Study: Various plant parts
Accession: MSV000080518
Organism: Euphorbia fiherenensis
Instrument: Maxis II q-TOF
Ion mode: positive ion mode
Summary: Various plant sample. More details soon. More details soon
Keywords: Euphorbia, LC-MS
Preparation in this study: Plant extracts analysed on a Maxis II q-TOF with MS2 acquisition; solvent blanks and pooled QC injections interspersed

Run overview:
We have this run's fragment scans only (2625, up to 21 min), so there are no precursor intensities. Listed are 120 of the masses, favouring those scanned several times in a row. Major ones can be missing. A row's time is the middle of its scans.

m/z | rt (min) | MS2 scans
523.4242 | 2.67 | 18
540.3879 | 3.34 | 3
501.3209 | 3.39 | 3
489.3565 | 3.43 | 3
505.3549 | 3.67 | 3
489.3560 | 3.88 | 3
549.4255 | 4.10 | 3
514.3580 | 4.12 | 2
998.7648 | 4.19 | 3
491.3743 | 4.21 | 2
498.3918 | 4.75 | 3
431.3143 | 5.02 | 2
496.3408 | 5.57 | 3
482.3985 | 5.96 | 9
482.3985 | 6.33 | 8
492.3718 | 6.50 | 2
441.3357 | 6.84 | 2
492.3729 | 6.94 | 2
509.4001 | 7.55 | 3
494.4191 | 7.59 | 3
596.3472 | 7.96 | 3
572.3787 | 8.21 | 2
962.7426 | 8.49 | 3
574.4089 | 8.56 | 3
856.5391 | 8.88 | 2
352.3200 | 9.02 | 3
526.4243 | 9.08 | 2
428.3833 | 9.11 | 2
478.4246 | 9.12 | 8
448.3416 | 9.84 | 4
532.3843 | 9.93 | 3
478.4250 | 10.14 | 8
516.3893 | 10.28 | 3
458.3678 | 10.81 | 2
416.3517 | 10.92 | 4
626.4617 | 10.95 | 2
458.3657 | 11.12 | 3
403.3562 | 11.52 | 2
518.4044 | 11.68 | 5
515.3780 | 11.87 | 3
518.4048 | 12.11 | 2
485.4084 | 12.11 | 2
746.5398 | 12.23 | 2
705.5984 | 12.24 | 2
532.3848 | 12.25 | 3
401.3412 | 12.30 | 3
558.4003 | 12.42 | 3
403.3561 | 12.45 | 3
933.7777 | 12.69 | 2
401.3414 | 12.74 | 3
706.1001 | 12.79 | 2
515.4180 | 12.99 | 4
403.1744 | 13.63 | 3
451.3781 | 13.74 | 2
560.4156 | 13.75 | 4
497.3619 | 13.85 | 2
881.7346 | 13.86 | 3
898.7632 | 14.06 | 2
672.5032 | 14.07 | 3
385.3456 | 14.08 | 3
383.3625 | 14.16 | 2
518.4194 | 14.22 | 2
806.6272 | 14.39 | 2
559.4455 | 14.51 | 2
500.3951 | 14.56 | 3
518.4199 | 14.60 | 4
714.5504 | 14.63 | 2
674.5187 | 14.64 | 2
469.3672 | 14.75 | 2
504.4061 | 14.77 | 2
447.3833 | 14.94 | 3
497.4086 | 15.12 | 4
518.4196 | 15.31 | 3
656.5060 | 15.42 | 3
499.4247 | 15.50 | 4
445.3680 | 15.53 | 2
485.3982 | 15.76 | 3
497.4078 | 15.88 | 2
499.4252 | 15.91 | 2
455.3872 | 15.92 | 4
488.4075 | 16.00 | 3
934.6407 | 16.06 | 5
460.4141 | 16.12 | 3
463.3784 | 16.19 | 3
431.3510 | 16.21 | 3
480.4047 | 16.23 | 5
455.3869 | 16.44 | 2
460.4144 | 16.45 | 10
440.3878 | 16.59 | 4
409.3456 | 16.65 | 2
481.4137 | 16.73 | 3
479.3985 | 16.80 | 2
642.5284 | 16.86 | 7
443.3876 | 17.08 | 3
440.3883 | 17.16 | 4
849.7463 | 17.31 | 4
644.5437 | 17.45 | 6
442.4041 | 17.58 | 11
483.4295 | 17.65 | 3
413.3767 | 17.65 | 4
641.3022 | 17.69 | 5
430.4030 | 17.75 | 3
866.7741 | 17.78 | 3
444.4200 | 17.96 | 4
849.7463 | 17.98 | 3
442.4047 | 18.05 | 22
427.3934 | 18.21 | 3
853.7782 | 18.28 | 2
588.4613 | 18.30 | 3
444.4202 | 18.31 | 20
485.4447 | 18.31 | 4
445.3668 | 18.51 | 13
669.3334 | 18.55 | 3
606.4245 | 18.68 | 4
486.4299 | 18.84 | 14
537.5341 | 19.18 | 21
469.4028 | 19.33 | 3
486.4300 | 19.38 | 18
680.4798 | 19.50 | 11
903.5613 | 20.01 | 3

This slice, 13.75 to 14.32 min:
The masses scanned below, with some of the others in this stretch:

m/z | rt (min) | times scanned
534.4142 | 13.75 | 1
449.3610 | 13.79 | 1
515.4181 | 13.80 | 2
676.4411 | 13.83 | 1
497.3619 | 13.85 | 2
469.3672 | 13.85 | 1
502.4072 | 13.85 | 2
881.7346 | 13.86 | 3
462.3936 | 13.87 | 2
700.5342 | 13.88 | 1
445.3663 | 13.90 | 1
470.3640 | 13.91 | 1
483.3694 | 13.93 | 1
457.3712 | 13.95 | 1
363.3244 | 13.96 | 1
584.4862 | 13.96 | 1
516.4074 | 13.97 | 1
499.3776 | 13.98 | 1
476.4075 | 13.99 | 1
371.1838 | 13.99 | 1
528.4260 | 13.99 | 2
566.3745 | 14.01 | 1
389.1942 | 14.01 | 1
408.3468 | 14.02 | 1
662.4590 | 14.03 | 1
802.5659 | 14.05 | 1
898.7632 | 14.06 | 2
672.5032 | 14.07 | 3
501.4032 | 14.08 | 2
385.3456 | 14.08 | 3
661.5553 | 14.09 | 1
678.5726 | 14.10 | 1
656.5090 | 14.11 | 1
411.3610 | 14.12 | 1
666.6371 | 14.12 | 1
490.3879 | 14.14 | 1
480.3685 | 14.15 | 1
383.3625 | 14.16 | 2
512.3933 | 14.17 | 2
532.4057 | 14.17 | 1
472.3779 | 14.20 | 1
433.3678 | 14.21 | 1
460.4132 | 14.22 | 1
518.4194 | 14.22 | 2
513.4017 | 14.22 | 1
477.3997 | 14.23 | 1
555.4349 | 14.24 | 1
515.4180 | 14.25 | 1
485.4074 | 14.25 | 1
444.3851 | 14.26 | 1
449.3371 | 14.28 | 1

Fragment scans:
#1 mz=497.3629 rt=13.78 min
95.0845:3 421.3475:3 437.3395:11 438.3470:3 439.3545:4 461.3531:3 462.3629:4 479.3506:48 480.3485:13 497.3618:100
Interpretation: Ion formula probably C32H49O4+. The call may need more than this one scan. Estimated probability 0.64.
Annotated peaks: 497.3618: C32H49O4+ precursor; 479.3506: C32H47O3+; 439.3545: C30H47O2+; 437.3395: C30H45O2+; 421.3475: C30H45O+; 95.0845: C7H11+

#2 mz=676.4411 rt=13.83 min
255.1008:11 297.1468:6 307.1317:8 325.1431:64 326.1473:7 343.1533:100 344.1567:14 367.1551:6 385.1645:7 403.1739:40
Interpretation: Ion C38H62NO9+, likely [M+NH4]+ of C38H58O9; structure open. Estimated probability 0.80.
Annotated peaks: 403.1739: C22H27O7+; 367.1551: C22H23O5+; 343.1533: C20H23O5+; 325.1431: C20H21O4+; 307.1317: C20H19O3+; 297.1468: C19H21O3+; 255.1008: C16H15O3+

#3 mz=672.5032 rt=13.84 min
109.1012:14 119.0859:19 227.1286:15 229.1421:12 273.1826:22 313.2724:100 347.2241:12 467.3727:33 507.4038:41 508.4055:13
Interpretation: Ion C37H70NO9+, likely [M+NH4]+ of C37H66O9; structure open. Estimated probability 0.79.
Annotated peaks: 507.4038: C31H55O5+; 467.3727: C28H51O5+; 313.2724: C19H37O3+; 273.1826: C18H25O2+; 229.1421: C12H21O4+; 227.1286: C12H19O4+; 119.0859: C9H11+; 109.1012: C8H13+

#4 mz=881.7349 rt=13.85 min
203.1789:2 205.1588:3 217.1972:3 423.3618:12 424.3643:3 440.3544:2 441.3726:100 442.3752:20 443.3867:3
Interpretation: Ion formula probably C60H97O4+. Another ion of the same compound would help confirm this. Estimated probability 0.66.
Annotated peaks: 441.3726: C30H49O2+; 423.3618: C30H47O+

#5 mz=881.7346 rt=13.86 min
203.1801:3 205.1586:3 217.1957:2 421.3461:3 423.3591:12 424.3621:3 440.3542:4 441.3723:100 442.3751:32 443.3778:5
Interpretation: Ion formula probably C60H97O4+. Another ion of the same compound would help confirm this. Estimated probability 0.71.
Annotated peaks: 441.3723: C30H49O2+; 423.3591: C30H47O+

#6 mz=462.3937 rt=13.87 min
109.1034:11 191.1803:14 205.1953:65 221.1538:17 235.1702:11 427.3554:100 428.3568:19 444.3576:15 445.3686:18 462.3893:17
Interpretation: Ion C29H52NO3+, likely [M+NH4]+ of C29H48O3; structure open. A better scan would help confirm this. Estimated probability 0.83.
Annotated peaks: 462.3893: C29H52NO3+ precursor; 445.3686: C29H49O3+; 427.3554: C29H47O2+; 235.1702: C15H23O2+; 221.1538: C14H21O2+; 205.1953: C15H25+

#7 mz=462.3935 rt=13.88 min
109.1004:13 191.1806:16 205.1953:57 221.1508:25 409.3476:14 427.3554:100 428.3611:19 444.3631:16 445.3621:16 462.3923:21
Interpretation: Ion C29H52NO3+, likely [M+NH4]+ of C29H48O3; structure open. Estimated probability 0.88. Class: Steroids and steroid derivatives. A better scan would help confirm this.
Annotated peaks: 462.3923: C29H52NO3+ precursor; 445.3621: C29H49O3+; 427.3554: C29H47O2+; 409.3476: C29H45O+; 221.1508: C14H21O2+; 205.1953: C15H25+; 109.1004: C8H13+

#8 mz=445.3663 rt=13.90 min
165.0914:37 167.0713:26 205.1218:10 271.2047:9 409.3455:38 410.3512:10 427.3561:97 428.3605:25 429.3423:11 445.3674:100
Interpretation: Ion C29H49O3+, likely [M+H]+ of C29H48O3; structure open. Estimated probability 0.83.
Annotated peaks: 445.3674: C29H49O3+ precursor; 427.3561: C29H47O2+; 409.3455: C29H45O+; 271.2047: C19H27O+; 205.1218: C13H17O2+; 167.0713: C9H11O3+; 165.0914: C10H13O2+

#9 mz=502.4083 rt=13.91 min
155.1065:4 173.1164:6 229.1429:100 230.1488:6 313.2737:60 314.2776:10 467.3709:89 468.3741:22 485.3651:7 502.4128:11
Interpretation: Ion formula probably C28H56NO6+.
Annotated peaks: 502.4128: C28H56NO6+ precursor; 467.3709: C28H51O5+; 313.2737: C19H37O3+; 229.1429: C12H21O4+; 173.1164: C9H17O3+; 155.1065: C9H15O2+

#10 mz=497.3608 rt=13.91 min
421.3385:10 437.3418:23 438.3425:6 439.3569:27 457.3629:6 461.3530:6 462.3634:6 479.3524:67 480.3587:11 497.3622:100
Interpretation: Ion C30H50NaO4+, likely [M+Na]+ of C30H50O4; structure open. Another ion of the same compound would help confirm this. Estimated probability 0.78.
Annotated peaks: 497.3622: C30H50NaO4+ precursor; 479.3524: C30H48NaO3+; 421.3385: C28H46NaO+

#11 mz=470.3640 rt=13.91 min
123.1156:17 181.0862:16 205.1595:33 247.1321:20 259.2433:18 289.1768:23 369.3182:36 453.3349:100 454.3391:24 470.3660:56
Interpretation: Losses from the precursor: NH3 to 453.3349. Candidate ion formulas, none certain: C30H48NO3+ 0.84. Assuming C30H48NO3+: peaks explained: 453.3349 C30H45O3+, 369.3182 C26H41O+, 289.1768 C18H25O3+, 259.2433 C19H31+, 247.1321 C15H19O3+, 205.1595 C14H21O+, 181.0862 C10H13O3+.

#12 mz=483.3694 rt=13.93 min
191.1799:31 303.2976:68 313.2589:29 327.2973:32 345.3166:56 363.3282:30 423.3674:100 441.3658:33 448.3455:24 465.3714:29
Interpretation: Not annotated.

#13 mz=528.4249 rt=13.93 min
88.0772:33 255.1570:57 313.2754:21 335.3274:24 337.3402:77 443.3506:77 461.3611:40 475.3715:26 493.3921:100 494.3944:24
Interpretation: The ion is C30H58NO6+. Estimated probability 0.92. Class: Glycerolipids. A better scan would help confirm this.
Annotated peaks: 493.3921: C30H53O5+; 461.3611: C29H49O4+; 443.3506: C29H47O3+; 335.3274: C23H43O+; 313.2754: C19H37O3+; 255.1570: C14H23O4+

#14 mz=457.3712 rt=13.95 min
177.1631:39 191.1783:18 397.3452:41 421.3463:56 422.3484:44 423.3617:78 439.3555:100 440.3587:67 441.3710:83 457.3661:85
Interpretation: The ion is C30H49O3+. A better scan would help confirm this. Estimated probability 0.95.
Annotated peaks: 457.3661: C30H49O3+ precursor; 439.3555: C30H47O2+; 421.3463: C30H45O+; 397.3452: C28H45O+

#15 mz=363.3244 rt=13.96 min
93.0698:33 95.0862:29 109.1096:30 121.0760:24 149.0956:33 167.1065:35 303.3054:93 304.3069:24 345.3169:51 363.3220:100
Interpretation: Ion formula probably C24H43O2+. Estimated probability 0.66.
Annotated peaks: 363.3220: C24H43O2+ precursor; 345.3169: C24H41O+; 303.3054: C22H39+; 167.1065: C10H15O2+; 149.0956: C10H13O+; 95.0862: C7H11+; 93.0698: C7H9+

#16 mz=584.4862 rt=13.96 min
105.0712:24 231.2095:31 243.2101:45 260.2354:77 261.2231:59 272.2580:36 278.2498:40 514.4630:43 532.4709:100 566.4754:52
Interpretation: Ion C34H66NO6+, likely [M+H]+ of C34H65NO6; structure open. Estimated probability 0.89.
Annotated peaks: 566.4754: C34H64NO5+; 278.2498: C18H32NO+; 272.2580: C16H34NO2+; 261.2231: C18H29O+; 260.2354: C18H30N+; 243.2101: C18H27+; 231.2095: C17H27+; 105.0712: C8H9+

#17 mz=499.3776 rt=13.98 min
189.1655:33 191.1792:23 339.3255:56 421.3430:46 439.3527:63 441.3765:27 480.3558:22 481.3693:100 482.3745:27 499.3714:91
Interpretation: Ion formula probably C32H51O4+. Estimated probability 0.81.
Annotated peaks: 499.3714: C32H51O4+ precursor; 481.3693: C32H49O3+; 441.3765: C30H49O2+; 439.3527: C30H47O2+; 421.3430: C30H45O+; 339.3255: C22H43O2+
Possible structures for C32H50O4 [M+H]+ (probability): COC(=O)C12CCC(C)(C)CC1(C)C1=CCC3C4(C)CCC(O)C(C)(C)C4CCC3(C)C1(C)CC2=O, p=10%; none of these, p=90%

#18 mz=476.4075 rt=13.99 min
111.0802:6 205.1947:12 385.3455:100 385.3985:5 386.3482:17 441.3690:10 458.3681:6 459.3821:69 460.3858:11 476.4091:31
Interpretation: Ion formula probably C30H54NO3+. Estimated probability 0.57.
Annotated peaks: 476.4091: C30H54NO3+ precursor; 459.3821: C30H51O3+; 441.3690: C30H49O2+; 385.3455: C27H45O+; 205.1947: C15H25+; 111.0802: C7H11O+

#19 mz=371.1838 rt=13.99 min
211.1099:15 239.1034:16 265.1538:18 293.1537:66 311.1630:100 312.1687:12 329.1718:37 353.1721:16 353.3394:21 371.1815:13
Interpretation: The ion is C22H27O5+. Estimated probability 1.00.
Annotated peaks: 371.1815: C22H27O5+ precursor; 353.1721: C22H25O4+; 329.1718: C20H25O4+; 311.1630: C20H23O3+; 293.1537: C20H21O2+; 239.1034: C16H15O2+; 211.1099: C15H15O+

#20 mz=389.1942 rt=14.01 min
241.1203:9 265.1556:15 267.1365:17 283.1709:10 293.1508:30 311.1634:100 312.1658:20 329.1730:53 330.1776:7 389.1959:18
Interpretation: Ion C22H29O6+, likely [M+H]+ of C22H28O6; structure open. Estimated probability 0.91. Class: Prenol lipids.
Annotated peaks: 389.1959: C22H29O6+ precursor; 329.1730: C20H25O4+; 311.1634: C20H23O3+; 293.1508: C20H21O2+; 283.1709: C19H23O2+; 267.1365: C18H19O2+; 265.1556: C19H21O+; 241.1203: C16H17O2+

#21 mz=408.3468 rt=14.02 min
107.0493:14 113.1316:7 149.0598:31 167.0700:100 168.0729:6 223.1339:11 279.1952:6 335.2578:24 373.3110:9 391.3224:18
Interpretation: The ion is C25H46NO3+. Estimated probability 0.99.
Annotated peaks: 391.3224: C25H43O3+; 373.3110: C25H41O2+; 335.2578: C21H35O3+; 279.1952: C17H27O3+; 223.1339: C13H19O3+; 167.0700: C9H11O3+; 149.0598: C9H9O2+; 113.1316: C8H17+; 107.0493: C7H7O+

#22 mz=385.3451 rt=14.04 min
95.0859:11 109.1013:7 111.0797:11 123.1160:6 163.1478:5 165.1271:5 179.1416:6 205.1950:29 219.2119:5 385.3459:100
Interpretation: Ion C27H45O+, likely [M+H]+ of C27H44O; structure open. Estimated probability 0.70.
Annotated peaks: 385.3459: C27H45O+ precursor; 219.2119: C16H27+; 205.1950: C15H25+; 179.1416: C12H19O+; 165.1271: C11H17O+; 111.0797: C7H11O+; 109.1013: C8H13+; 95.0859: C7H11+

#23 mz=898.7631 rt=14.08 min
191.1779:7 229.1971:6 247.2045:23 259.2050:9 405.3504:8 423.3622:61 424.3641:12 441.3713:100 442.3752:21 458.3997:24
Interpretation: Ion C60H100NO4+, likely [2M+NH4]+ of C30H48O2; structure open. Another ion of the same compound would help confirm this. Estimated probability 0.91.
Annotated peaks: 458.3997: C30H52NO2+; 441.3713: C30H49O2+; 423.3622: C30H47O+; 405.3504: C30H45+; 259.2050: C18H27O+; 247.2045: C17H27O+; 229.1971: C17H25+

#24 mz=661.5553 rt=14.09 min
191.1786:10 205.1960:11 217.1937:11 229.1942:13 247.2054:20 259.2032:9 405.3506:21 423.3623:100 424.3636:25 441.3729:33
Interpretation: Unknown.

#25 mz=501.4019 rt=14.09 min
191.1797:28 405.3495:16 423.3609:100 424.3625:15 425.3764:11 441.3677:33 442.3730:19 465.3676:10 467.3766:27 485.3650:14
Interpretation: Candidate ion formulas, none certain: C26H53N4O5+ 0.23.

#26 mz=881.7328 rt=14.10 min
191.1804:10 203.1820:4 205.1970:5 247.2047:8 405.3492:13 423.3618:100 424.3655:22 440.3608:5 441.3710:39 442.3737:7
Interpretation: Ion formula probably C60H97O4+. Estimated probability 0.56.
Annotated peaks: 441.3710: C30H49O2+; 423.3618: C30H47O+; 405.3492: C30H45+; 247.2047: C17H27O+; 205.1970: C15H25+

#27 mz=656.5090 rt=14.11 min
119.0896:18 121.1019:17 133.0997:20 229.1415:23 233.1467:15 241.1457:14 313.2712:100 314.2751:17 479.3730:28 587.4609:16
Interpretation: Ion formula probably C37H70NO8+. A better scan would help confirm this. Estimated probability 0.73.
Annotated peaks: 479.3730: C29H51O5+; 313.2712: C19H37O3+; 229.1415: C12H21O4+; 133.0997: C10H13+

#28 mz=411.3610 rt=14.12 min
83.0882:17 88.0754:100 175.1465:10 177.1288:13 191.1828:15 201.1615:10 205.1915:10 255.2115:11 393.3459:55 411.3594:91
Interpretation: Ion formula probably C29H47O+. A better scan would help confirm this.

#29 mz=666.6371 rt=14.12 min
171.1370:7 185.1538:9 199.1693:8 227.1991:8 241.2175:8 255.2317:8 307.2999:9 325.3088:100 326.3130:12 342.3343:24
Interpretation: Candidate ion formulas, none certain: C42H84NO4+ 0.73. Assuming C42H84NO4+: fragment formulas: 342.3343 C21H44NO2+, 325.3088 C21H41O2+, 307.2999 C21H39O+, 255.2317 C16H31O2+, 241.2175 C15H29O2+, 227.1991 C14H27O2+, 199.1693 C12H23O2+, 185.1538 C11H21O2+, 171.1370 C10H19O2+.

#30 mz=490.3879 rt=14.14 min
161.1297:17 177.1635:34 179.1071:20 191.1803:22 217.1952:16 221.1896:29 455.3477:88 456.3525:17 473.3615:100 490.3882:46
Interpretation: Ion formula probably C30H52NO4+. Estimated probability 0.81.
Annotated peaks: 490.3882: C30H52NO4+ precursor; 473.3615: C30H49O4+; 455.3477: C30H47O3+; 221.1896: C15H25O+; 217.1952: C16H25+; 179.1071: C11H15O2+

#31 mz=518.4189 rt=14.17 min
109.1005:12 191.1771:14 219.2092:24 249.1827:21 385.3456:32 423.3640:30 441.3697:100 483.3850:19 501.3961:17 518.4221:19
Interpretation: Ion formula probably C32H56NO4+. Estimated probability 0.80.
Annotated peaks: 518.4221: C32H56NO4+ precursor; 501.3961: C32H53O4+; 483.3850: C32H51O3+; 441.3697: C30H49O2+; 423.3640: C30H47O+; 385.3456: C27H45O+; 249.1827: C16H25O2+; 219.2092: C16H27+; 109.1005: C8H13+

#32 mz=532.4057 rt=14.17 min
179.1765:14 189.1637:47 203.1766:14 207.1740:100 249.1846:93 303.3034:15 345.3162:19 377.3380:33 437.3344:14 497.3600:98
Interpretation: Ion C32H54NO5+, likely [M+NH4]+ of C32H50O5; structure open. A better scan would help confirm this. Estimated probability 0.75.
Annotated peaks: 497.3600: C32H49O4+; 377.3380: C25H45O2+; 345.3162: C24H41O+; 303.3034: C22H39+; 249.1846: C16H25O2+; 207.1740: C14H23O+

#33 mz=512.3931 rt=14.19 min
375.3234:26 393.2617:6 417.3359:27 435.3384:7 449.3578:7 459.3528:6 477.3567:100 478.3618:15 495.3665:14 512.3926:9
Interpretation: Ion formula probably C29H54NO6+. Estimated probability 0.64.
Annotated peaks: 512.3926: C29H54NO6+ precursor; 495.3665: C29H51O6+; 477.3567: C29H49O5+; 449.3578: C28H49O4+; 417.3359: C27H45O3+; 375.3234: C25H43O2+

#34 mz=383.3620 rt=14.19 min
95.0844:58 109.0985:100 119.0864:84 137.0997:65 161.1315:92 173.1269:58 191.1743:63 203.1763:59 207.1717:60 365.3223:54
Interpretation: No annotation.

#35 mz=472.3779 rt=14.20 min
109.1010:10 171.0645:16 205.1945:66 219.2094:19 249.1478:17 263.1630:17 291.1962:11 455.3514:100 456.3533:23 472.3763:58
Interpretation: Ion formula probably C30H50NO3+. Another ion of the same compound would help confirm this. Estimated probability 0.87.
Annotated peaks: 472.3763: C30H50NO3+ precursor; 455.3514: C30H47O3+; 291.1962: C18H27O3+; 263.1630: C16H23O3+; 249.1478: C15H21O3+; 219.2094: C16H27+; 205.1945: C15H25+; 109.1010: C8H13+

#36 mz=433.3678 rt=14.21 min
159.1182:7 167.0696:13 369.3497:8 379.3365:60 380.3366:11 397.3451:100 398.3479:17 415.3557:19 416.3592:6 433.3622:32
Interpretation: Ion C28H49O3+, likely [M+H]+ of C28H48O3; structure open. Estimated probability 0.91. Class: Steroids and steroid derivatives.
Annotated peaks: 433.3622: C28H49O3+ precursor; 415.3557: C28H47O2+; 397.3451: C28H45O+; 379.3365: C28H43+; 369.3497: C27H45+; 167.0696: C9H11O3+; 159.1182: C12H15+

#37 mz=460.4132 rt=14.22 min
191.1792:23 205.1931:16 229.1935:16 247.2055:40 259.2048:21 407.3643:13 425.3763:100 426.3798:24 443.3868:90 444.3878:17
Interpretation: The ion is C30H54NO2+. Estimated probability 1.00.
Annotated peaks: 443.3868: C30H51O2+; 425.3763: C30H49O+; 407.3643: C30H47+; 259.2048: C18H27O+; 247.2055: C17H27O+; 229.1935: C17H25+; 205.1931: C15H25+

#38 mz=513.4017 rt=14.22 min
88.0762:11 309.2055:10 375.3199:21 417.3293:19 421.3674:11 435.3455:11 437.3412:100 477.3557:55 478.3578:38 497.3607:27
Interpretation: By mass alone: 88.0762 C4H10NO+. Candidate ion formulas, none certain: C27H53N4O5+ 0.38.

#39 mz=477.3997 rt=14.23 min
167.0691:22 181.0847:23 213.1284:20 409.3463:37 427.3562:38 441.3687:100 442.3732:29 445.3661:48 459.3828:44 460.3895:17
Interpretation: Unassigned.

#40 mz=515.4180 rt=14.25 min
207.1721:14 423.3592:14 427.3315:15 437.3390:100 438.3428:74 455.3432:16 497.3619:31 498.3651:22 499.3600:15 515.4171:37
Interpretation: Ion formula probably C32H55N2O3+. Another ion of the same compound would help confirm this. Estimated probability 0.71.
Annotated peaks: 515.4171: C32H55N2O3+ precursor; 437.3390: C30H45O2+; 427.3315: C27H43N2O2+

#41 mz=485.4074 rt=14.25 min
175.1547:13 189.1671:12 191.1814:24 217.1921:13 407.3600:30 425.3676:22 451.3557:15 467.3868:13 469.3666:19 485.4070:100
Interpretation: The ion is C31H53N2O2+. Another ion of the same compound would help confirm this. Estimated probability 0.92.
Annotated peaks: 485.4070: C31H53N2O2+ precursor; 407.3600: C25H47N2O2+

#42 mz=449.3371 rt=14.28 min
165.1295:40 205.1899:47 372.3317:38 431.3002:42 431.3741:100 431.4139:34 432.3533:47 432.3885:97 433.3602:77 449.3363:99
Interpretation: The ion is C29H46NaO2+. Another ion of the same compound would help confirm this. Much of the strong signal is not assigned to this ion.

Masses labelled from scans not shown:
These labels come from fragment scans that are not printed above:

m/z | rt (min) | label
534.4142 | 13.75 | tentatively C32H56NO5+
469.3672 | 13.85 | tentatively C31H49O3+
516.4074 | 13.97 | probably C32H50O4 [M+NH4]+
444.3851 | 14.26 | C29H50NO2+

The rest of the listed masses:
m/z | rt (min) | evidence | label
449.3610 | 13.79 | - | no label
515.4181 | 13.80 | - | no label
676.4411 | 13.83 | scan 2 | probably C38H58O9 [M+NH4]+
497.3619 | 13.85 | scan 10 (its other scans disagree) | probably C30H50O4 [M+Na]+
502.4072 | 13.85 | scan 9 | tentatively C28H56NO6+
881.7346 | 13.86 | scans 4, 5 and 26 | tentatively C60H97O4+
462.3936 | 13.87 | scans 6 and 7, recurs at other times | probably C29H48O3 [M+NH4]+ (perhaps background, or a peak's tail)
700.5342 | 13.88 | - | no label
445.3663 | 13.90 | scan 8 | probably C29H48O3 [M+H]+
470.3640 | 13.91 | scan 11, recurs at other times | no label (perhaps background, or a peak's tail)
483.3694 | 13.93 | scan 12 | no label
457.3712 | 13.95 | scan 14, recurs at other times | probably C30H49O3+ (perhaps background, or a peak's tail)
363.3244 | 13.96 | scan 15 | tentatively C24H43O2+
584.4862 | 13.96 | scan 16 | probably C34H65NO6 [M+H]+
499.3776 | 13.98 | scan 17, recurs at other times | tentatively C32H51O4+ (perhaps background, or a peak's tail)
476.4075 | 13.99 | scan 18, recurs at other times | tentatively C30H54NO3+ (perhaps background, or a peak's tail)
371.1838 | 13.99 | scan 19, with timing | probably [M+H-H2O]+ of the molecule that gives 389.1942 (C22H28O6)
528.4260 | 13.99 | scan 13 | probably C30H58NO6+
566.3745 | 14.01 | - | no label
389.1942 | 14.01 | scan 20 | probably C22H28O6 [M+H]+
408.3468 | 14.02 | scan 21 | C25H46NO3+
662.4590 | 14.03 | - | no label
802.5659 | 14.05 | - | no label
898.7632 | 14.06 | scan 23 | probably C30H48O2 [2M+NH4]+
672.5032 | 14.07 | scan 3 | probably C37H66O9 [M+NH4]+
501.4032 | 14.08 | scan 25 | no label
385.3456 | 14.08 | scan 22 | probably C27H44O [M+H]+
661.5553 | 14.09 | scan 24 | no label
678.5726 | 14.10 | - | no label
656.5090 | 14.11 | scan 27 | tentatively C37H70NO8+
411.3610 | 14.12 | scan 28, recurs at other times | tentatively C29H47O+ (perhaps background, or a peak's tail)
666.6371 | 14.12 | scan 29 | no label
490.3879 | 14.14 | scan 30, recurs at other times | tentatively C30H52NO4+ (perhaps background, or a peak's tail)
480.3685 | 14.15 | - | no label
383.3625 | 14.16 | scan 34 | no label
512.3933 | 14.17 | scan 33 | tentatively C29H54NO6+
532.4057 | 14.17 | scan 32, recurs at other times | probably C32H50O5 [M+NH4]+ (perhaps background, or a peak's tail)
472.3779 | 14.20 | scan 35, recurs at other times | tentatively C30H50NO3+ (perhaps background, or a peak's tail)
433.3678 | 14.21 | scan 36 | probably C28H48O3 [M+H]+
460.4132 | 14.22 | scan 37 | C30H54NO2+
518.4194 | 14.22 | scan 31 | tentatively C32H56NO4+
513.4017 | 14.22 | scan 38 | no label
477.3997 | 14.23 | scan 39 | no label
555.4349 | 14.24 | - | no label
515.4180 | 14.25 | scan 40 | tentatively C32H55N2O3+
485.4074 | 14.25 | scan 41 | probably C31H53N2O2+
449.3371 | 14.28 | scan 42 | probably C29H46NaO2+ (the spectrum may be mixed)

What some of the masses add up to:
- At 14.01 min, 2 masses probably come from one molecule, C22H28O6: 389.1942 [M+H]+ and 371.1838 [M+H-H2O]+.